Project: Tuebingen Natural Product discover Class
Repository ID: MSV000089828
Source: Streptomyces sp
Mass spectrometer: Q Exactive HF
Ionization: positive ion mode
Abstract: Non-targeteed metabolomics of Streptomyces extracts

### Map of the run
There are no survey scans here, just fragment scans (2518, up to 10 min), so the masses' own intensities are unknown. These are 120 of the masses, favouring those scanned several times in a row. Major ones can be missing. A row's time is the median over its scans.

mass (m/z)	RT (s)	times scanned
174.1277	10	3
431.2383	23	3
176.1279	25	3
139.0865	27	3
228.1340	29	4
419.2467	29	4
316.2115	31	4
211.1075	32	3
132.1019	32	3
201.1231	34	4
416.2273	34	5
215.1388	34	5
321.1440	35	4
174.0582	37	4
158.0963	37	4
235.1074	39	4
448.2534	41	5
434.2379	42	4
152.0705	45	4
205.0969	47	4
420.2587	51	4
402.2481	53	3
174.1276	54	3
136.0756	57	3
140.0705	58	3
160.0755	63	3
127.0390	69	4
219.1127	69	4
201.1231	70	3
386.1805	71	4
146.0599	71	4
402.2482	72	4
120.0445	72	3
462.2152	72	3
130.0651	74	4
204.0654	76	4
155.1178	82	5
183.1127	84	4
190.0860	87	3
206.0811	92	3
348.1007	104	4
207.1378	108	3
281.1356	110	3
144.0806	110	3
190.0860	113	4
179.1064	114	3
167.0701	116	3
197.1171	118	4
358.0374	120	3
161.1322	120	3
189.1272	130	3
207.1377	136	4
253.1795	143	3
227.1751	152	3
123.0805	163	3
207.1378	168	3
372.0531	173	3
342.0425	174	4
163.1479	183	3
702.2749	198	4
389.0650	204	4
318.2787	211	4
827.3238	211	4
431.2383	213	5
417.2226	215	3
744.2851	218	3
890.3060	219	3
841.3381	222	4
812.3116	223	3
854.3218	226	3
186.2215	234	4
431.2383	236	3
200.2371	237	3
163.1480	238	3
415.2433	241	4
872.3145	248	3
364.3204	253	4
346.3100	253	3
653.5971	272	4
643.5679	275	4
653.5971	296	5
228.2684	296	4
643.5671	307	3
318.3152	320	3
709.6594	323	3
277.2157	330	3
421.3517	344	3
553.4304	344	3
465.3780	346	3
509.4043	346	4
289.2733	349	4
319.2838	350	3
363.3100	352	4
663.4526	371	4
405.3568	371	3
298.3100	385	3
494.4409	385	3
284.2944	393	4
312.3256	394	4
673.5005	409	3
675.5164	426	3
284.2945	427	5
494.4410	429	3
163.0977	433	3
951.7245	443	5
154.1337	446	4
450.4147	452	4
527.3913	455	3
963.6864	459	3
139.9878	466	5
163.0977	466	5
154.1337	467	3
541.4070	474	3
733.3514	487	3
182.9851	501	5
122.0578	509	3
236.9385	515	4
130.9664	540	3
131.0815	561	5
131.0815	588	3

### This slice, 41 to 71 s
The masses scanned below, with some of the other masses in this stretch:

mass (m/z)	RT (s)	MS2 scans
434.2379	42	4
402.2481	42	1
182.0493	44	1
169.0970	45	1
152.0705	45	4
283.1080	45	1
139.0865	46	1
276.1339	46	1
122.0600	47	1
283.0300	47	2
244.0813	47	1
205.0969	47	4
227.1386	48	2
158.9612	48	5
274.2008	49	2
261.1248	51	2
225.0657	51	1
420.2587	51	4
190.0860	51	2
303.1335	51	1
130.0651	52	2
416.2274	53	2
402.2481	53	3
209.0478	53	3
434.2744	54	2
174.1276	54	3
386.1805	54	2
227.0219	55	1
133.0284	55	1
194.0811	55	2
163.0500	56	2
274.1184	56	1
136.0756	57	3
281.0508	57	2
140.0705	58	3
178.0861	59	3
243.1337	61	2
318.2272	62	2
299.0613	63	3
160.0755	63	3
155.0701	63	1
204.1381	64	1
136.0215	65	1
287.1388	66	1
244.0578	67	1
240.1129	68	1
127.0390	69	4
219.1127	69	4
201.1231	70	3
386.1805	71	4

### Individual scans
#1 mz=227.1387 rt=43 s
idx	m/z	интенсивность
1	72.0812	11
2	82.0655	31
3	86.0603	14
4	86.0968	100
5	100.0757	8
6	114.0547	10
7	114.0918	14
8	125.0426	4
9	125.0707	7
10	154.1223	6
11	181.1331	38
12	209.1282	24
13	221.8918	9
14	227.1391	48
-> Likely formula C11H18N2O3 ([M+H]+, ion C11H19N2O3+). Likely class: Carboxylic acids and derivatives.
Peaks: m/z 227.1391 precursor; m/z 209.1282 C11H17N2O2+ (H2O lost); m/z 181.1331 C10H17N2O+ (CH2O2 lost); m/z 154.1223 C9H16NO+ (C2H3NO2 lost); m/z 125.0707 C6H9N2O+ (C5H10O2 lost); m/z 114.0918 C6H12NO+ (C5H7NO2 lost); m/z 114.0547 C5H8NO2+ (C6H11NO lost); m/z 100.0757 C5H10NO+ (C6H9NO2 lost); m/z 86.0968 C5H12N+ (C6H7NO3 lost); m/z 86.0603 C4H8NO+ (C7H11NO2 lost); m/z 82.0655 C5H8N+ (C6H11NO3 lost); m/z 72.0812 C4H10N+ (C7H9NO3 lost)
Chance of each structure for C11H18N2O3 [M+H]+: CC(C)CC1NC(=O)C2C(O)CCN2C1=O, p=0.07; cyclo(L-Leu-L-4-Hyp), CC(C)CC1NC(=O)C2CC(O)CN2C1=O, p=0.06; CC(C)CC1N=C(O)C2CCC(O)N2C1=O, p=0.04; none of these, p=0.83

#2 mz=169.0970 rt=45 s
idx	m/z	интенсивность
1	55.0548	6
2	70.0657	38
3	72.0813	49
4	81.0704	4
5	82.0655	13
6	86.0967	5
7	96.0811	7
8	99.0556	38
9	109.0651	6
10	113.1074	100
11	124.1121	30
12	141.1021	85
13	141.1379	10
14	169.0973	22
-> The ion is C8H13N2O2+.
Peaks: m/z 169.0973 precursor; m/z 141.1021 C7H13N2O+ (CO lost); m/z 113.1074 C6H13N2+ (C2O2 lost); m/z 109.0651 C7H9O+ (CH4N2O lost); m/z 99.0556 C4H7N2O+ (C4H6O lost); m/z 96.0811 C6H10N+ (C2H3NO2 lost); m/z 86.0967 C5H12N+ (C3HNO2 lost); m/z 82.0655 C5H8N+ (C3H5NO2 lost); m/z 81.0704 C6H9+ (C2H4N2O2 lost); m/z 72.0813 C4H10N+ (C4H3NO2 lost); m/z 70.0657 C4H8N+ (C4H5NO2 lost); m/z 55.0548 C4H7+ (C4H6N2O2 lost)
Chance of each structure for C8H12N2O2 [M+H]+: Cyclo-(dehydroAla-l-Val), C=C1NC(=O)C(C(C)C)NC1=O, p=0.35; 3-(2-methylpropylidene)piperazine-2,5-dione, CC(C)C=C1NC(=O)CNC1=O, p=0.05; Cyclo(-Ala-Pro), CC1N=C(O)C2CCCN2C1=O, p=0.03; none of these, p=0.57

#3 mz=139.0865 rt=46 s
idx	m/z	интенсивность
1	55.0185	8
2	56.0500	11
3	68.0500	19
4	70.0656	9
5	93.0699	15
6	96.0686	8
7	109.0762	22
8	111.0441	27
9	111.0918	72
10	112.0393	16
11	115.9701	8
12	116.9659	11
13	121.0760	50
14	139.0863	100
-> Best ion formula, uncertain: C7H11N2O+.
Peaks: m/z 139.0863 precursor; m/z 121.0760 C7H9N2+ (H2O lost); m/z 111.0918 C6H11N2+ (CO lost); m/z 109.0762 C6H9N2+ (CH2O lost); m/z 70.0656 C4H8N+ (C3H3NO lost); m/z 68.0500 C4H6N+ (C3H5NO lost); m/z 56.0500 C3H6N+ (C4H5NO lost); m/z 55.0185 C3H3O+ (C4H8N2 lost)

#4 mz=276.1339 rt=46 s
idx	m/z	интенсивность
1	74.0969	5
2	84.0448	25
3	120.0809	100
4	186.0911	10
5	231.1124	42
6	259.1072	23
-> The ion is C14H18N3O3+. Likely class: Carboxylic acids and derivatives.
Peaks: m/z 259.1072 C14H15N2O3+ (NH3 lost); m/z 231.1124 C13H15N2O2+ (CH3NO lost); m/z 186.0911 C12H12NO+ (C2H6N2O2 lost); m/z 120.0809 C8H10N+ (C6H8N2O3 lost); m/z 84.0448 C4H6NO+ (C10H12N2O2 lost); m/z 74.0969 C4H12N+

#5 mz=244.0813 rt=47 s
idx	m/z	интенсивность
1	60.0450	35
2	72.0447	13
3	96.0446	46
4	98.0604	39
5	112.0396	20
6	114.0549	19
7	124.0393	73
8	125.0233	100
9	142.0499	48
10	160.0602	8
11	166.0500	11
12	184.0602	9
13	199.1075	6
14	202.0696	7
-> The ion is C10H14NO6+.
Peaks: m/z 184.0602 C8H10NO4+ (C2H4O2 lost); m/z 166.0500 C8H8NO3+ (C2H6O3 lost); m/z 160.0602 C6H10NO4+ (C4H4O2 lost); m/z 142.0499 C6H8NO3+ (C4H6O3 lost); m/z 125.0233 C6H5O3+ (C4H9NO3 lost); m/z 124.0393 C6H6NO2+ (C4H8O4 lost); m/z 114.0549 C5H8NO2+ (C5H6O4 lost); m/z 112.0396 C5H6NO2+ (C5H8O4 lost); m/z 98.0604 C5H8NO+ (C5H6O5 lost); m/z 96.0446 C5H6NO+ (C5H8O5 lost); m/z 72.0447 C3H6NO+ (C7H8O5 lost); m/z 60.0450 C2H6NO+ (C8H8O5 lost)

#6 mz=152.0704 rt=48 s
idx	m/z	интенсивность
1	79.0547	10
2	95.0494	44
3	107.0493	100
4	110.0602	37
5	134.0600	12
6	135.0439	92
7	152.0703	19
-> The ion is C8H10NO2+.
Peaks: m/z 152.0703 precursor; m/z 135.0439 C8H7O2+ (NH3 lost); m/z 134.0600 C8H8NO+ (H2O lost); m/z 110.0602 C6H8NO+ (C2H2O lost); m/z 107.0493 C7H7O+ (CH3NO lost); m/z 95.0494 C6H7O+ (C2H3NO lost); m/z 79.0547 C6H7+ (C2H3NO2 lost)

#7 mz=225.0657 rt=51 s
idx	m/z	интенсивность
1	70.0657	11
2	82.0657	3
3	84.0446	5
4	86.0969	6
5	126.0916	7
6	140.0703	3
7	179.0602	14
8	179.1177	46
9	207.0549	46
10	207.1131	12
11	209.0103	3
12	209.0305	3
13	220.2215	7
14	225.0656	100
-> Likely formula C13H8N2O2 ([M+H]+, ion C13H9N2O2+).

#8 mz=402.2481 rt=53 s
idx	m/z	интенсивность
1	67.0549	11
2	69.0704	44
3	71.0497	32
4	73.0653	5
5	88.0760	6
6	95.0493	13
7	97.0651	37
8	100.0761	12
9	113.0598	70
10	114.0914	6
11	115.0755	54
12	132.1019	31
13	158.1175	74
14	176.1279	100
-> The ion is C20H36NO7+.
Peaks: m/z 176.1279 C8H18NO3+; m/z 158.1175 C8H16NO2+; m/z 132.1019 C6H14NO2+; m/z 115.0755 C6H11O2+; m/z 114.0914 C6H12NO+; m/z 113.0598 C6H9O2+; m/z 100.0761 C5H10NO+; m/z 97.0651 C6H9O+; m/z 95.0493 C6H7O+; m/z 88.0760 C4H10NO+; m/z 73.0653 C4H9O+; m/z 71.0497 C4H7O+; m/z 69.0704 C5H9+; m/z 67.0549 C5H7+

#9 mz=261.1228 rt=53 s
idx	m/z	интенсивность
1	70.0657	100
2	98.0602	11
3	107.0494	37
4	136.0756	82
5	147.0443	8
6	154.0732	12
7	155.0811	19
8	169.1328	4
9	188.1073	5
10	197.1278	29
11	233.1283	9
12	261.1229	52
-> cyclo(tyrosyl-prolyl), C14H16N2O3, [M+H]+, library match (level 2). SMILES O=C1C(Cc2ccc(O)cc2)N=C(O)C2CCCN12 Isomers are not excluded. (Organic acids and derivatives > Carboxylic acids and derivatives).
Peaks: m/z 261.1229 precursor; m/z 233.1283 C13H17N2O2+ (CO lost); m/z 188.1073 C12H14NO+ (C2H3NO2 lost); m/z 155.0811 C7H11N2O2+ (*C1N=C(O)C2CCCN2C1=O); m/z 154.0732 C7H10N2O2+•; m/z 147.0443 C9H7O2+ (C5H10N2O lost); m/z 136.0756 C8H10NO+ tyrosine immonium; m/z 107.0494 C7H7O+ hydroxybenzyl; m/z 98.0602 C5H8NO+ (C9H9NO2 lost); m/z 70.0657 C4H8N+ pyrrolinium (proline/pyrrolidine immonium)

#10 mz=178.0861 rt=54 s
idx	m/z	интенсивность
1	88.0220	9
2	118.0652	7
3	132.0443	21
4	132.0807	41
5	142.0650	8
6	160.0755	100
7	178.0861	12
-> Likely formula C10H11NO2 ([M+H]+, ion C10H12NO2+).
Peaks: m/z 178.0861 precursor; m/z 160.0755 C10H10NO+ (H2O lost); m/z 142.0650 C10H8N+ (2 H2O lost); m/z 132.0807 C9H10N+ (CH2O2 lost); m/z 132.0443 C8H6NO+ (C2H6O lost); m/z 118.0652 C8H8N+ (C2H4O2 lost)
Chance of each structure for C10H11NO2 [M+H]+: 3-(2-hydroxyethyl)-1,3-dihydroindol-2-one, O=C1Nc2ccccc2C1CCO, p=0.09; 3-hydroxy-1,3,4,5-tetrahydro-1-benzazepin-2-one, O=C1Nc2ccccc2CCC1O, p=0.08; 3a-Hydroxyfuroindoline, OC12CCOC1Nc1ccccc12, p=0.04; CC1c2ccccc2NC(=O)C1O (in silico), p=0.03; none of these, p=0.76

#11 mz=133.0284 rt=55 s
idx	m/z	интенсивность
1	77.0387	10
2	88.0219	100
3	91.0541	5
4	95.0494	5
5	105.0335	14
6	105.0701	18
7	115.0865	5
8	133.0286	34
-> Best ion formula, uncertain: C8H5O2+. The call may need more than this one scan. Much of the strong signal is not assigned to this ion.

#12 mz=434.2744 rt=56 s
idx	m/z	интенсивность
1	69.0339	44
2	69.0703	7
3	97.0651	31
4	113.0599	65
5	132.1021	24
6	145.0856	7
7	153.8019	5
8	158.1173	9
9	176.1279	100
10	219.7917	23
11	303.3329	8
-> Likely formula C21H39NO8 ([M+H]+, ion C21H40NO8+). Likely class: Organooxygen compounds.
Peaks: m/z 176.1279 C8H18NO3+; m/z 158.1173 C8H16NO2+; m/z 145.0856 C7H13O3+; m/z 132.1021 C6H14NO2+; m/z 113.0599 C6H9O2+; m/z 97.0651 C6H9O+; m/z 69.0703 C5H9+; m/z 69.0339 C4H5O+

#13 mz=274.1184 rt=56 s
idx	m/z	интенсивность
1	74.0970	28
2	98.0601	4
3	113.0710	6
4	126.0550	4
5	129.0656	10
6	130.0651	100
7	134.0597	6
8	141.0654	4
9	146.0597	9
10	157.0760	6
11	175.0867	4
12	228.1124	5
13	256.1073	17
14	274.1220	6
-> Likely formula C14H15N3O3 ([M+H]+, ion C14H16N3O3+).
Peaks: m/z 274.1220 precursor; m/z 175.0867 C10H11N2O+ (C4H5NO2 lost); m/z 157.0760 C10H9N2+ (C4H7NO3 lost); m/z 146.0597 C9H8NO+ (C5H8N2O2 lost); m/z 141.0654 C6H9N2O2+ (C8H7NO lost); m/z 134.0597 C8H8NO+ (C6H8N2O2 lost); m/z 130.0651 C9H8N+ (C5H8N2O3 lost); m/z 129.0656 C5H9N2O2+ (C9H7NO lost); m/z 126.0550 C6H8NO2+ (C8H8N2O lost); m/z 113.0710 C5H9N2O+ (C9H7NO2 lost); m/z 98.0601 C5H8NO+ (C9H8N2O2 lost)
Chance of each structure for C14H15N3O3 [M+H]+: CC1NC(=O)C2CC3(O)c4ccccc4NC3N2C1=O, p=0.34; CN1CC(=O)N2C3Nc4ccccc4C3C(O)C2C1=O, p=0.04; none of these, p=0.62

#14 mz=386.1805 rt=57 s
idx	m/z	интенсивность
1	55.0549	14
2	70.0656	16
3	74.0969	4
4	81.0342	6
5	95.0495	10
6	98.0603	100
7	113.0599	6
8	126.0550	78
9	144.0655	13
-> The ion is C18H28NO8+.
Peaks: m/z 144.0655 C6H10NO3+; m/z 126.0550 C6H8NO2+; m/z 113.0599 C6H9O2+; m/z 98.0603 C5H8NO+; m/z 95.0495 C6H7O+; m/z 81.0342 C5H5O+; m/z 74.0969 C4H12N+; m/z 70.0656 C4H8N+; m/z 55.0549 C4H7+

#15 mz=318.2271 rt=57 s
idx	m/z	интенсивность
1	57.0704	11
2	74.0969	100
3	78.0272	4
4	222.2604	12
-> Best ion formula, uncertain: C16H32NO5+.
Peaks: m/z 74.0969 C4H12N+; m/z 57.0704 C4H9+
Chance of each structure for C16H31NO5 [M+H]+: CCN(CC)C(C)CC(C)(C)OC(=O)OC(=O)OC(C)(C)C, p=0.17; none of these, p=0.83

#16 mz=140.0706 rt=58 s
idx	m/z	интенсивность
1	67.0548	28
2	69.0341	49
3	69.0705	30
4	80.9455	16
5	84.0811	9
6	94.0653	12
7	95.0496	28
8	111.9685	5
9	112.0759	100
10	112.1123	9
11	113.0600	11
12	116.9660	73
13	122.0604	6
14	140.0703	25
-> The ion is C7H10NO2+.
Peaks: m/z 140.0703 precursor; m/z 122.0604 C7H8NO+ (H2O lost); m/z 113.0600 C6H9O2+ (HCN lost); m/z 112.0759 C6H10NO+ (CO lost); m/z 95.0496 C6H7O+ (CH3NO lost); m/z 94.0653 C6H8N+ (CH2O2 lost); m/z 84.0811 C5H10N+ (C2O2 lost); m/z 69.0705 C5H9+ (C2HNO2 lost); m/z 69.0341 C4H5O+ (C3H5NO lost); m/z 67.0548 C5H7+ (C2H3NO2 lost)
Chance of each structure: 5-methyl-6-oxopiperidine-2-carboxylic acid, CC1CCC(C(=O)O)NC1=O as [M+H-H2O]+, p=0.05; 3,5-dimethyl-3H-pyridine-2,6-dione, CC1=CC(C)C(=O)NC1=O as [M+H]+, p=0.03; CCC1=C(C)C(=O)NC1=O as [M+H]+, p=0.03; none of these, p=0.89

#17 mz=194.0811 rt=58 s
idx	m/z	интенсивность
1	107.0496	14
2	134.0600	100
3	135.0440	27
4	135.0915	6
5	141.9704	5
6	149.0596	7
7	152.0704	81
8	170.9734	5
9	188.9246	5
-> Likely formula C10H11NO3 ([M+H]+, ion C10H12NO3+).
Peaks: m/z 152.0704 C8H10NO2+ (C2H2O lost); m/z 149.0596 C9H9O2+ (CH3NO lost); m/z 135.0440 C8H7O2+ (C2H5NO lost); m/z 134.0600 C8H8NO+ (C2H4O2 lost); m/z 107.0496 C7H7O+ (C3H5NO2 lost)
Chance of each structure for C10H11NO3 [M+H]+: N-[2-(4-Hydroxyphenyl)-2-oxoethyl]acetamide, CC(=O)NCC(=O)c1ccc(O)cc1, p=0.19; N-acetyl-2-(4-hydroxyphenyl)acetamide, CC(=O)NC(=O)Cc1ccc(O)cc1, p=0.03; none of these, p=0.78

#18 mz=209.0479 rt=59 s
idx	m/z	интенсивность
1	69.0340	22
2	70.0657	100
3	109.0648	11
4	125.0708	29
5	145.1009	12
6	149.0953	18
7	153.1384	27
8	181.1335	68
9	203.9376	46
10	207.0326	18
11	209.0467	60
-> Likely inorganic or metal-containing ion. This scan alone may not settle the call.

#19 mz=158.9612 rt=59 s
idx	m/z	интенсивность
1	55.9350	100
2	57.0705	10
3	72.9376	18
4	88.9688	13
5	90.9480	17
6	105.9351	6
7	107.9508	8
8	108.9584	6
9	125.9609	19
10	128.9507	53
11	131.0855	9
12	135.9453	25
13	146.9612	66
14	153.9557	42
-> Likely inorganic or metal-containing ion.

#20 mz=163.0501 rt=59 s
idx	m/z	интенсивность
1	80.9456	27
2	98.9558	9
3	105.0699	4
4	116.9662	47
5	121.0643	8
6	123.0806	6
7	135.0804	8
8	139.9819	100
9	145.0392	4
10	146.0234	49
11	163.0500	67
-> The ion is C8H7N2O2+. Much of the strong signal is not assigned to this ion.

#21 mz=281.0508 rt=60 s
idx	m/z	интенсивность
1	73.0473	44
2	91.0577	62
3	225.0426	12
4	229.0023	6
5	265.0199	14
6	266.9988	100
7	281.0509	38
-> Likely siloxane background ion.

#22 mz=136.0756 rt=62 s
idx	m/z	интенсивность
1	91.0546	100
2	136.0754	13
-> The ion is C8H10NO+. Likely class: Benzene and substituted derivatives. This scan alone may not settle the call.
Peaks: m/z 136.0754 precursor; m/z 91.0546 C7H7+ (CH3NO lost)

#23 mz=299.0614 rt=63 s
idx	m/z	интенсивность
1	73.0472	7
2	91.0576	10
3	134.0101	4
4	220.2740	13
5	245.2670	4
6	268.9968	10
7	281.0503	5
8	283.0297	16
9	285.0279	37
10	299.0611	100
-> Likely metal adduct ion.

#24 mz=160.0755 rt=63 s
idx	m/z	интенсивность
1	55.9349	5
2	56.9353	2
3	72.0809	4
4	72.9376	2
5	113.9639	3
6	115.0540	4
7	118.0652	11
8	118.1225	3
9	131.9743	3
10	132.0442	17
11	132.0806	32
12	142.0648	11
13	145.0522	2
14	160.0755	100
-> Comes out with scan 10, and together they fit one molecule, C10H11NO2, as [M+H]+ there and [M+H-H2O]+ here. That would make the ion C10H10NO+.
Peaks: m/z 160.0755 precursor; m/z 142.0648 C10H8N+ (H2O lost); m/z 132.0806 C9H10N+ (CO lost); m/z 132.0442 C8H6NO+ (C2H4 lost); m/z 118.0652 C8H8N+ (C2H2O lost); m/z 115.0540 C9H7+ (CH3NO lost)

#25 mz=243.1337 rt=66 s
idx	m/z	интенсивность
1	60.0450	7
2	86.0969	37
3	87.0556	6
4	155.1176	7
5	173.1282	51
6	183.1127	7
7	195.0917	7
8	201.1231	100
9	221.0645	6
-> The ion is C11H19N2O4+. Likely class: Carboxylic acids and derivatives.
Peaks: m/z 201.1231 C9H17N2O3+ (C2H2O lost); m/z 183.1127 C9H15N2O2+ (C2H4O2 lost); m/z 173.1282 C8H17N2O2+ (C3H2O2 lost); m/z 155.1176 C8H15N2O+ (C3H4O3 lost); m/z 87.0556 C3H7N2O+ (C8H12O3 lost); m/z 86.0969 C5H12N+ (C6H7NO4 lost); m/z 60.0450 C2H6NO+ (C9H13NO3 lost)

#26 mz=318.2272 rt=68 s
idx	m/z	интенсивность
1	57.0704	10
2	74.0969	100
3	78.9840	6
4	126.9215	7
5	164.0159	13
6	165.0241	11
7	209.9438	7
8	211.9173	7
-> Best ion formula, uncertain: C16H32NO5+. This scan alone may not settle the call.
Peaks: m/z 74.0969 C4H12N+; m/z 57.0704 C4H9+
Chance of each structure for C16H31NO5 [M+H]+: CCN(CC)C(C)CC(C)(C)OC(=O)OC(=O)OC(C)(C)C, p=0.14; none of these, p=0.86

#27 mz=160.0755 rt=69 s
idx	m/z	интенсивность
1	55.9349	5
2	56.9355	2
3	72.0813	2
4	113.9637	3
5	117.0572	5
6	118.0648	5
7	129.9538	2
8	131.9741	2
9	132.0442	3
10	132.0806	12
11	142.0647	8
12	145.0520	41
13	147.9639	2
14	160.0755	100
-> This mass peaks at the same time as that of scan 10, and together they fit one molecule, C10H11NO2, as [M+H]+ there and [M+H-H2O]+ here. So this ion is probably C10H10NO+.
Peaks: m/z 160.0755 precursor; m/z 145.0520 C9H7NO+•; m/z 142.0647 C10H8N+ (H2O lost); m/z 132.0806 C9H10N+ (CO lost); m/z 132.0442 C8H6NO+ (C2H4 lost); m/z 118.0648 C8H8N+ (C2H2O lost); m/z 117.0572 C8H7N+•

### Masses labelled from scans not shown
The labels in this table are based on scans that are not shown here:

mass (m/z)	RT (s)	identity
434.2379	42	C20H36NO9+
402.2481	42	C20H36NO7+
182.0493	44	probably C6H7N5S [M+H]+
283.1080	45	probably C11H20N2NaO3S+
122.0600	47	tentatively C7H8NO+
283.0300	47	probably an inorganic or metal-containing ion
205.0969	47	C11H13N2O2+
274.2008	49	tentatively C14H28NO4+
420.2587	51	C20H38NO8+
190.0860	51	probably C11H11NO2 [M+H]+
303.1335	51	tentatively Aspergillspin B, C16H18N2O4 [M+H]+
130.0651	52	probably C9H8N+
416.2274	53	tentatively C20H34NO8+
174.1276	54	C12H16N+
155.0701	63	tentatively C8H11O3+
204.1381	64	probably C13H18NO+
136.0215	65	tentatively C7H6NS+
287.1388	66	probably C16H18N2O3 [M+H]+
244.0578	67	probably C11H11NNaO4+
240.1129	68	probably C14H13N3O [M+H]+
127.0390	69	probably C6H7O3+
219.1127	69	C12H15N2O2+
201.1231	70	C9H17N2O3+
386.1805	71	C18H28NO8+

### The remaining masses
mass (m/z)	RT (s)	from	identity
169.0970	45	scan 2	C8H13N2O2+
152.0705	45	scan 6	C8H10NO2+
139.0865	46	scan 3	tentatively C7H11N2O+
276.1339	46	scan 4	C14H18N3O3+
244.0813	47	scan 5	C10H14NO6+
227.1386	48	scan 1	probably C11H18N2O3 [M+H]+
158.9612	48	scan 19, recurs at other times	probably an inorganic or metal-containing ion (perhaps background, or a peak's tail)
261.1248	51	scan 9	putatively cyclo(tyrosyl-prolyl), C14H16N2O3 [M+H]+
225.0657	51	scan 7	probably C13H8N2O2 [M+H]+
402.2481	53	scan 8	C20H36NO7+
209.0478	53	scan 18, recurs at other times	probably an inorganic or metal-containing ion (perhaps background, or a peak's tail)
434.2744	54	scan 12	probably C21H39NO8 [M+H]+
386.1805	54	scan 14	C18H28NO8+
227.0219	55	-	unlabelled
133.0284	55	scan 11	tentatively C8H5O2+ (the spectrum may be mixed)
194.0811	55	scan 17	probably C10H11NO3 [M+H]+
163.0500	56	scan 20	probably C8H7N2O2+ (the spectrum may be mixed)
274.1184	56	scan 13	probably C14H15N3O3 [M+H]+
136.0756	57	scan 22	probably C8H10NO+
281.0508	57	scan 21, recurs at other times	probably a siloxane background ion (perhaps background, or a peak's tail)
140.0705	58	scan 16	C7H10NO2+
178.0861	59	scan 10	probably C10H11NO2 [M+H]+
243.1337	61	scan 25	C11H19N2O4+
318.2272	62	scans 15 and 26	tentatively C16H32NO5+
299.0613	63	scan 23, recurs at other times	probably a metal adduct ion (perhaps background, or a peak's tail)
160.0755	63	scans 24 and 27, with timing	probably [M+H-H2O]+ of the molecule that gives 178.0861 (C10H11NO2)

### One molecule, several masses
- At 59 s, 2 masses probably come from one molecule, C10H11NO2: 178.0861 [M+H]+ and 160.0755 [M+H-H2O]+.